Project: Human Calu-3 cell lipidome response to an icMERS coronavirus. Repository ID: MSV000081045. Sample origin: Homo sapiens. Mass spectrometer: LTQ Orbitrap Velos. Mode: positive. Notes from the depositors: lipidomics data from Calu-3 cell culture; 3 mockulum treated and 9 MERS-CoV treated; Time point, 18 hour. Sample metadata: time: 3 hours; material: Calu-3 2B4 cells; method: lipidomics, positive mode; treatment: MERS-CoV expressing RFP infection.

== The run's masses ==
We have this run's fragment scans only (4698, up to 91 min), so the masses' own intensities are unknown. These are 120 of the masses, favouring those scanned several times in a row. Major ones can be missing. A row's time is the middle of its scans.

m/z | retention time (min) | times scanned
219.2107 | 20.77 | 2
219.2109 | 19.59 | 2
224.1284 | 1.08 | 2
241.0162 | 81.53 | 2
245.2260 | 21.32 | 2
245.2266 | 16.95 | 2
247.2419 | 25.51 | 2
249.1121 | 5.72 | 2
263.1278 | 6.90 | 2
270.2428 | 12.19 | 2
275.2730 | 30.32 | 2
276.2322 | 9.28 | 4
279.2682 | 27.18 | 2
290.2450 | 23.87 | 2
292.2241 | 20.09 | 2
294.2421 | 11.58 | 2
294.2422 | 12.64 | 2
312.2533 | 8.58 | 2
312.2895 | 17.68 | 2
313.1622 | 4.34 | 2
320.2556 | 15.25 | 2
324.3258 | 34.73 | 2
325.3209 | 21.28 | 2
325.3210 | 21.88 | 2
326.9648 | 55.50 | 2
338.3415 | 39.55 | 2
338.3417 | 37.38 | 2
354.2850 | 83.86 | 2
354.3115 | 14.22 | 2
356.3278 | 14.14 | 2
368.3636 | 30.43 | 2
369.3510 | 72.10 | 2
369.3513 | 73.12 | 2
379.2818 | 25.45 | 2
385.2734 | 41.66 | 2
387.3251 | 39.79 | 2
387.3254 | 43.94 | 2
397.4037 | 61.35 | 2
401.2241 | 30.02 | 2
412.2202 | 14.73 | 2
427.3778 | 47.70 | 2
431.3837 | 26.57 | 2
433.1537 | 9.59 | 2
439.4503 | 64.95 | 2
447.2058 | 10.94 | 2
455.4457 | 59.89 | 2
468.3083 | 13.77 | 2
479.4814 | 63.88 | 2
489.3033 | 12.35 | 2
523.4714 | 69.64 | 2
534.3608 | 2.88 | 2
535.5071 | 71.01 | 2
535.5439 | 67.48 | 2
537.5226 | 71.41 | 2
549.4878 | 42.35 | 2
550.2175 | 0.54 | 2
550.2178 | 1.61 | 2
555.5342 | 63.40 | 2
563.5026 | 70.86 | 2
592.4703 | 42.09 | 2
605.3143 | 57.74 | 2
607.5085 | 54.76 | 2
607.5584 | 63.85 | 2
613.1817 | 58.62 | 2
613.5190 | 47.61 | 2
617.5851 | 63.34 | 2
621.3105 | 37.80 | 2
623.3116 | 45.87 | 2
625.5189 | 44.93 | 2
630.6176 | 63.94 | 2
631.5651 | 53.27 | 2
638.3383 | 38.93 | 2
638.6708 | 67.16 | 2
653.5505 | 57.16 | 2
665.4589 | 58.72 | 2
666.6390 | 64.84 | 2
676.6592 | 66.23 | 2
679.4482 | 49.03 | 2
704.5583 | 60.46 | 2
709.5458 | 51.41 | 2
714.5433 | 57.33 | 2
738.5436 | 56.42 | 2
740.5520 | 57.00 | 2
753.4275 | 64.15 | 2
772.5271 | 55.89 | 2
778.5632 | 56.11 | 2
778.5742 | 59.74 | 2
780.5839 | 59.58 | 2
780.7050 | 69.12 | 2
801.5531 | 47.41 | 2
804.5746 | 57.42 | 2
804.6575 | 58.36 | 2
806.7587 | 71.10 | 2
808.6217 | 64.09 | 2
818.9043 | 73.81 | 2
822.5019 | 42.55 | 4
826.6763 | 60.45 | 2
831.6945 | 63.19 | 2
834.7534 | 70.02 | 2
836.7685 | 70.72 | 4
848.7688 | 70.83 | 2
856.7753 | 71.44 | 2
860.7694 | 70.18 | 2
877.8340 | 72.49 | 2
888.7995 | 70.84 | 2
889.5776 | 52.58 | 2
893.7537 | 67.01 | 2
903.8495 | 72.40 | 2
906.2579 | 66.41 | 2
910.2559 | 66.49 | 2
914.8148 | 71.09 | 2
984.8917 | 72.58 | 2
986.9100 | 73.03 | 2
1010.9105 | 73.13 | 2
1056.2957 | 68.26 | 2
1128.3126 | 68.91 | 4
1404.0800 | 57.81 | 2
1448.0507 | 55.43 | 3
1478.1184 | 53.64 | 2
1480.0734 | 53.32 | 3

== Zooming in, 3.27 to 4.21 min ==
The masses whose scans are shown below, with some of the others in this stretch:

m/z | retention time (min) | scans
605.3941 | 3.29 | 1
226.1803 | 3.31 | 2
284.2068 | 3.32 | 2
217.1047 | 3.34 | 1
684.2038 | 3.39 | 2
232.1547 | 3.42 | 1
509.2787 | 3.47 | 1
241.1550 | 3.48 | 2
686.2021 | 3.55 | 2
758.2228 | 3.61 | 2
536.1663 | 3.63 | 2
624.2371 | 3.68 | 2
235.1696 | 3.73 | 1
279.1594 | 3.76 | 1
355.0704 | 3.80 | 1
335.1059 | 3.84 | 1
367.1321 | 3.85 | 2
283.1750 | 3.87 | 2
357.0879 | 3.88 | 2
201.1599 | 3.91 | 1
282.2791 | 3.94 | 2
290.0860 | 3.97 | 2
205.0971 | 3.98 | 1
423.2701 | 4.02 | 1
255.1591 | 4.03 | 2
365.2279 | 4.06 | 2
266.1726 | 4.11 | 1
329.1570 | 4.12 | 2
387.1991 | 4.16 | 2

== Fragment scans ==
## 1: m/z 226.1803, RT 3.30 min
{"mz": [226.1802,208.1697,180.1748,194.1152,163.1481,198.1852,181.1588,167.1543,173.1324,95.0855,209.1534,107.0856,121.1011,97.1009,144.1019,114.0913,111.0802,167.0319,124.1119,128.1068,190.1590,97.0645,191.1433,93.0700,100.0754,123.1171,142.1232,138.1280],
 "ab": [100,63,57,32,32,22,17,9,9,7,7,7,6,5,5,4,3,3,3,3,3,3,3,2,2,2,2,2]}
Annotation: Composition C13H24NO2+; not identified further.
Peak formulas, by exact mass: 95.0855: C7H11+; 97.0645: C6H9O+; 97.1009: C7H13+; 107.0856: C8H11+; 111.0802: C7H11O+; 114.0913: C6H12NO+; 121.1011: C9H13+; 124.1119: C8H14N+; 128.1068: C7H14NO+ (C6H10O lost); 144.1019: C7H14NO2+ (C6H10 lost); 163.1481: C12H19+ (CH5NO2 lost); 173.1324: C13H17+ (2 H2O + NH3 lost); 180.1748: C12H22N+ (CH2O2 lost); 181.1588: C12H21O+ (CH3NO lost); 190.1590: C13H20N+ (2 H2O lost); 191.1433: C13H19O+ (H2O + NH3 lost); 198.1852: C12H24NO+ (CO lost); 208.1697: C13H22NO+ (H2O lost); 209.1534: C13H21O2+ (NH3 lost); 226.1802: C13H24NO2+ (precursor)

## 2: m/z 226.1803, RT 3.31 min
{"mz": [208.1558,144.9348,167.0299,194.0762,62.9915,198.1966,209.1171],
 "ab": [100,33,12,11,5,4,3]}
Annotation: Ion formula probably C13H24NO2+. A better scan would help confirm this. Some main peaks are unassigned, so the spectrum may be mixed.

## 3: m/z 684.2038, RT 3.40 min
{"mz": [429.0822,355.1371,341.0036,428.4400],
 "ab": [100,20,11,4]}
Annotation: Likely siloxane background ion. A better scan would help confirm this.

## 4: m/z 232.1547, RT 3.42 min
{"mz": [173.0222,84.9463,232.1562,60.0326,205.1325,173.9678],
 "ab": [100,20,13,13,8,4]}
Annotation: Ion formula probably C11H22NO4+. A better scan would help confirm this. Some main peaks are unassigned, so the spectrum may be mixed.

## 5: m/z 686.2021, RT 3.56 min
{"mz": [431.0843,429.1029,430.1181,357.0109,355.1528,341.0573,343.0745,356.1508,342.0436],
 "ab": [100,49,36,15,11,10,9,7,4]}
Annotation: Likely siloxane background ion. A better scan would help confirm this.

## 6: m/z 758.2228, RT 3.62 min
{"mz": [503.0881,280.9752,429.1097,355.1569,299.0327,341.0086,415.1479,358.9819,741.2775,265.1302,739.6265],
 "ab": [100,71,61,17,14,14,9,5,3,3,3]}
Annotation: Likely siloxane background ion. A better scan would help confirm this.

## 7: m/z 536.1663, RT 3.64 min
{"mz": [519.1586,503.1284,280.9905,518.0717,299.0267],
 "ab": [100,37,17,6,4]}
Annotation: Likely siloxane background ion. A better scan would help confirm this.

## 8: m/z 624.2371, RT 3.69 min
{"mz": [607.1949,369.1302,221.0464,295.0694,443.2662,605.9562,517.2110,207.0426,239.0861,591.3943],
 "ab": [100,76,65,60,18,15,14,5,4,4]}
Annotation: Likely siloxane background ion. A better scan would help confirm this.

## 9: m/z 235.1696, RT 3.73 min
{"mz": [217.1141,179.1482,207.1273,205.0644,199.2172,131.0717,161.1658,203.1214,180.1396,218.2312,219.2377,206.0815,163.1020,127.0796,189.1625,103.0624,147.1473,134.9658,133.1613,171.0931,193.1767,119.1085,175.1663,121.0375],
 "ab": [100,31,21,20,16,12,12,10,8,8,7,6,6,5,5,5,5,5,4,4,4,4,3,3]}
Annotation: Ion formula probably C15H23O2+. A better scan would help confirm this. Some main peaks are unassigned, so the spectrum may be mixed.

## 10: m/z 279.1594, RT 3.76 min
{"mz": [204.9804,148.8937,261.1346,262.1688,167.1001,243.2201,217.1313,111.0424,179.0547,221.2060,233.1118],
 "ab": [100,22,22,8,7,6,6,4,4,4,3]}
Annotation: Ion formula probably C16H23O4+. A better scan would help confirm this. Some main peaks are unassigned, so the spectrum may be mixed.

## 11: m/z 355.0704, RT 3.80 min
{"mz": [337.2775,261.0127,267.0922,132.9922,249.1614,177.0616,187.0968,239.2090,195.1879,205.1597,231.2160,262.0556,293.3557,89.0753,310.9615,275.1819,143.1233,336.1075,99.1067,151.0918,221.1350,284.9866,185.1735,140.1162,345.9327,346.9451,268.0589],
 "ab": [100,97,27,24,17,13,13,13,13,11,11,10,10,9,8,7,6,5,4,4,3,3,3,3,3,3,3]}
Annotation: Likely siloxane background ion. A better scan would help confirm this.

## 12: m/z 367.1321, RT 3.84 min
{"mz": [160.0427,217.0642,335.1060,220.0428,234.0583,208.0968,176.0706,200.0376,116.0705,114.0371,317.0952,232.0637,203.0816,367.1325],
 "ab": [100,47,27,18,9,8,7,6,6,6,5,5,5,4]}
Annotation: Likely COC(=O)C(NC(=O)Cc1ccccc1)C1NC(C(=O)O)C(C)(C)S1 (C17H22N2O5S, [M+H]+).
Candidates for C17H22N2O5S [M+H]+, with the chance of each: COC(=O)C(NC(=O)Cc1ccccc1)C1NC(C(=O)O)C(C)(C)S1: 0.72; none of these: 0.28
Peak formulas, by exact mass: 114.0371: C5H8NS+; 116.0705: C5H10NO2+; 160.0427: C6H10NO2S+ (*C1NC(C(=O)O)C(C)(C)S1); 176.0706: C10H10NO2+; 200.0376: C8H10NO3S+; 203.0816: C11H11N2O2+; 208.0968: C11H14NO3+ (*C(NC(=O)Cc1ccccc1)C(=O)OC); 220.0428: C11H10NO2S+; 232.0637: C9H14NO4S+ (*C(C(=O)OC)C1NC(C(=O)O)C(C)(C)S1); 234.0583: C12H12NO2S+; 317.0952: C16H17N2O3S+; 335.1060: C16H19N2O4S+ (CH4O lost); 367.1325: C17H23N2O5S+ (precursor)

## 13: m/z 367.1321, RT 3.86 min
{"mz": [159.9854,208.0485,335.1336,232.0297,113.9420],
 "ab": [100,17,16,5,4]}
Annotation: Tentatively COC(=O)C(NC(=O)Cc1ccccc1)C1NC(C(=O)O)C(C)(C)S1 (C17H22N2O5S, [M+H]+). A better scan would help confirm this.
Candidates for C17H22N2O5S [M+H]+, with the chance of each: COC(=O)C(NC(=O)Cc1ccccc1)C1NC(C(=O)O)C(C)(C)S1: 0.67; none of these: 0.33
Peak formulas, by exact mass: 208.0485: C9H8N2O4+•

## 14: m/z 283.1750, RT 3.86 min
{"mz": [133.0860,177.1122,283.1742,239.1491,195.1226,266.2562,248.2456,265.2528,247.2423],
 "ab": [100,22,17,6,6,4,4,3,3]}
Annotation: Best structure, with high confidence: Hexaethylene glycol, OCCOCCOCCOCCOCCOCCO (C12H26O7, [M+H]+).
Candidates for C12H26O7 [M+H]+, with the chance of each: Hexaethylene glycol, OCCOCCOCCOCCOCCOCCO: 0.95; none of these: 0.05
Peak formulas, by exact mass: 133.0860: C6H13O3+ (*CCOCCOCCO); 177.1122: C8H17O4+ (*CCOCCOCCOCCO); 195.1226: C8H19O5+ (*OCCOCCOCCOCCO); 239.1491: C10H23O6+ (C2H4O lost); 283.1742: C12H27O7+ (precursor)

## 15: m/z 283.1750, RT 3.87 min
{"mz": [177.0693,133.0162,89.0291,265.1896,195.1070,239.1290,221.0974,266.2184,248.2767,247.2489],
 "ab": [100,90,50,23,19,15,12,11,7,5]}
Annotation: Composition C12H27O7+; not identified further. A better scan would help confirm this. Some main peaks are unassigned, so the spectrum may be mixed.

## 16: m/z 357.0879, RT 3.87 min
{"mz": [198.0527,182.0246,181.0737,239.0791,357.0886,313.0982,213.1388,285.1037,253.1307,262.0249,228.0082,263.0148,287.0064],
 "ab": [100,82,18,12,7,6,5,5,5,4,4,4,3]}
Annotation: [M+Na]+ of C16H18N2O4S; probably Penicillin G, CC1(C)SC2C(NC(=O)Cc3ccccc3)C(=O)N2C1C(=O)O or a near isomer. Class: Peptidomimetics.
Peak formulas, by exact mass: 181.0737: C10H10N2Na+; 198.0527: C10H9NNaO2+; 213.1388: C14H17N2+; 228.0082: C10H7NNaO2S+; 239.0791: C12H12N2NaO2+; 253.1307: C14H18N2NaO+; 285.1037: C14H18N2NaOS+ (C2O3 lost); 313.0982: C15H18N2NaO2S+ (CO2 lost); 357.0886: C16H18N2NaO4S+ (precursor)

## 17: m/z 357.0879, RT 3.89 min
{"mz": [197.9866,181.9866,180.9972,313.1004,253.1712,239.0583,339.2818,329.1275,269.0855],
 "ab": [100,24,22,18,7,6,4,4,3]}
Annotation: [M+Na]+ of C16H18N2O4S; probably Penicillin G, CC1(C)SC2C(NC(=O)Cc3ccccc3)C(=O)N2C1C(=O)O or a near isomer. Class: Peptidomimetics. A better scan would help confirm this.

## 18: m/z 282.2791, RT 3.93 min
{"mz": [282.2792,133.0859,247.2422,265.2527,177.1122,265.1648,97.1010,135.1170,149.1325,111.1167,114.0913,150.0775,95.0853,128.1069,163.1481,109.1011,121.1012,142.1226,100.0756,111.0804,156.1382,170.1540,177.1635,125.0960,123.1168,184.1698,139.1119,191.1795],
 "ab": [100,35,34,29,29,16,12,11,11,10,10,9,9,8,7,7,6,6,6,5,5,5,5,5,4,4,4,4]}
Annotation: Composition C18H36NO+; not identified further.
Peak formulas, by exact mass: 95.0853: C7H11+; 97.1010: C7H13+; 100.0756: C5H10NO+; 109.1011: C8H13+; 111.0804: C7H11O+; 111.1167: C8H15+; 114.0913: C6H12NO+; 121.1012: C9H13+; 123.1168: C9H15+; 125.0960: C8H13O+; 128.1069: C7H14NO+; 135.1170: C10H15+; 139.1119: C9H15O+; 142.1226: C8H16NO+; 149.1325: C11H17+; 156.1382: C9H18NO+; 170.1540: C10H20NO+; 184.1698: C11H22NO+ (C7H14 lost); 247.2422: C18H31+ (H2O + NH3 lost); 265.2527: C18H33O+ (NH3 lost); 282.2792: C18H36NO+ (precursor)

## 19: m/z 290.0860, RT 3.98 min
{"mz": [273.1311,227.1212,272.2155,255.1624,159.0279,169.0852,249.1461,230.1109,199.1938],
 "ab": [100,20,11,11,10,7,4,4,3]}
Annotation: Ion formula probably C10H13N5NaO4+. This ion alone may not settle the call. Some main peaks are unassigned, so the spectrum may be mixed.

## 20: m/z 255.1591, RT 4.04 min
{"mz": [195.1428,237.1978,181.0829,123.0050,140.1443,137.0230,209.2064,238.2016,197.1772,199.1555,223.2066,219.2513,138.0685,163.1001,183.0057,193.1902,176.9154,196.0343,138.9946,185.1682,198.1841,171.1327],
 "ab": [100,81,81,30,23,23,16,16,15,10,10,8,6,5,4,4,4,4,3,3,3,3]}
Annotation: Composition C14H23O4+; not identified further. A better scan would help confirm this. Some main peaks are unassigned, so the spectrum may be mixed.

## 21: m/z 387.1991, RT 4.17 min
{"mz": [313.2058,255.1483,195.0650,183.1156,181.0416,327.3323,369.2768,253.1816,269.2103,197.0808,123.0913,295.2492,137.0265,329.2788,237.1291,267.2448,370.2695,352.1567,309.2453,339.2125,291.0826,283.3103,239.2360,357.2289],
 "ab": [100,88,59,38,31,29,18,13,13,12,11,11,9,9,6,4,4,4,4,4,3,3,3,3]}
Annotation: Ion formula probably C17H32NaO8+. A better scan would help confirm this. Some main peaks are unassigned, so the spectrum may be mixed.

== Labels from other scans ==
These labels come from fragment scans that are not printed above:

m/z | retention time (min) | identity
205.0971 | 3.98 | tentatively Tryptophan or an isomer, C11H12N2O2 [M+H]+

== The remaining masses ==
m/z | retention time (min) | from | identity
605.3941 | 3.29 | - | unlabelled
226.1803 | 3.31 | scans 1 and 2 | C13H24NO2+
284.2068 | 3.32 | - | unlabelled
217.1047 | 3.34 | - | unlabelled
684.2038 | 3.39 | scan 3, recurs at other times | probably a siloxane background ion (perhaps background, or a peak's tail)
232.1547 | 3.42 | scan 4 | tentatively C11H22NO4+ (the spectrum may be mixed)
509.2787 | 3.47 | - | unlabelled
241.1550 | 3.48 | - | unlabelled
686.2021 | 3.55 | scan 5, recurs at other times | probably a siloxane background ion (perhaps background, or a peak's tail)
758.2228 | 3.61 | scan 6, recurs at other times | probably a siloxane background ion (perhaps background, or a peak's tail)
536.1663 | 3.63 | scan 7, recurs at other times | probably a siloxane background ion (perhaps background, or a peak's tail)
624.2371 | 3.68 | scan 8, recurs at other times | probably a siloxane background ion (perhaps background, or a peak's tail)
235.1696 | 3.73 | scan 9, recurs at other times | tentatively C15H23O2+ (the spectrum may be mixed) (perhaps background, or a peak's tail)
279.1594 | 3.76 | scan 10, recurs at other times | tentatively C16H23O4+ (the spectrum may be mixed) (perhaps background, or a peak's tail)
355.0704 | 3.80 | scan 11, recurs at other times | probably a siloxane background ion (perhaps background, or a peak's tail)
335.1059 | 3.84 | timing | probably [M+H]+ of the molecule that gives 357.0879 (likely Penicillin G or an isomer)
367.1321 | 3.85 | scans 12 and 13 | likely COC(=O)C(NC(=O)Cc1ccccc1)C1NC(C(=O)O)C(C)(C)S1, C17H22N2O5S [M+H]+
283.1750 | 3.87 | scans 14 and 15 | Hexaethylene glycol, C12H26O7 [M+H]+, usually a lab contaminant
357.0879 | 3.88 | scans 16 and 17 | likely Penicillin G or an isomer, C16H18N2O4S [M+Na]+
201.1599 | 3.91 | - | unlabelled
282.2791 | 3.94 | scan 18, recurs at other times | C18H36NO+ (perhaps background, or a peak's tail)
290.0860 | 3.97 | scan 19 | tentatively C10H13N5NaO4+ (the spectrum may be mixed)
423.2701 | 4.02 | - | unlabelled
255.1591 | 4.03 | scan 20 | probably C14H23O4+ (the spectrum may be mixed)
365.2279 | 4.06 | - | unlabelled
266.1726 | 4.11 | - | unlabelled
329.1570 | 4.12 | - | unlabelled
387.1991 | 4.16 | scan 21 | tentatively C17H32NaO8+ (the spectrum may be mixed)

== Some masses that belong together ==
- At 3.88 min, 2 masses probably come from one molecule, likely Penicillin G or an isomer (C16H18N2O4S): 357.0879 [M+Na]+ and 335.1059 [M+H]+.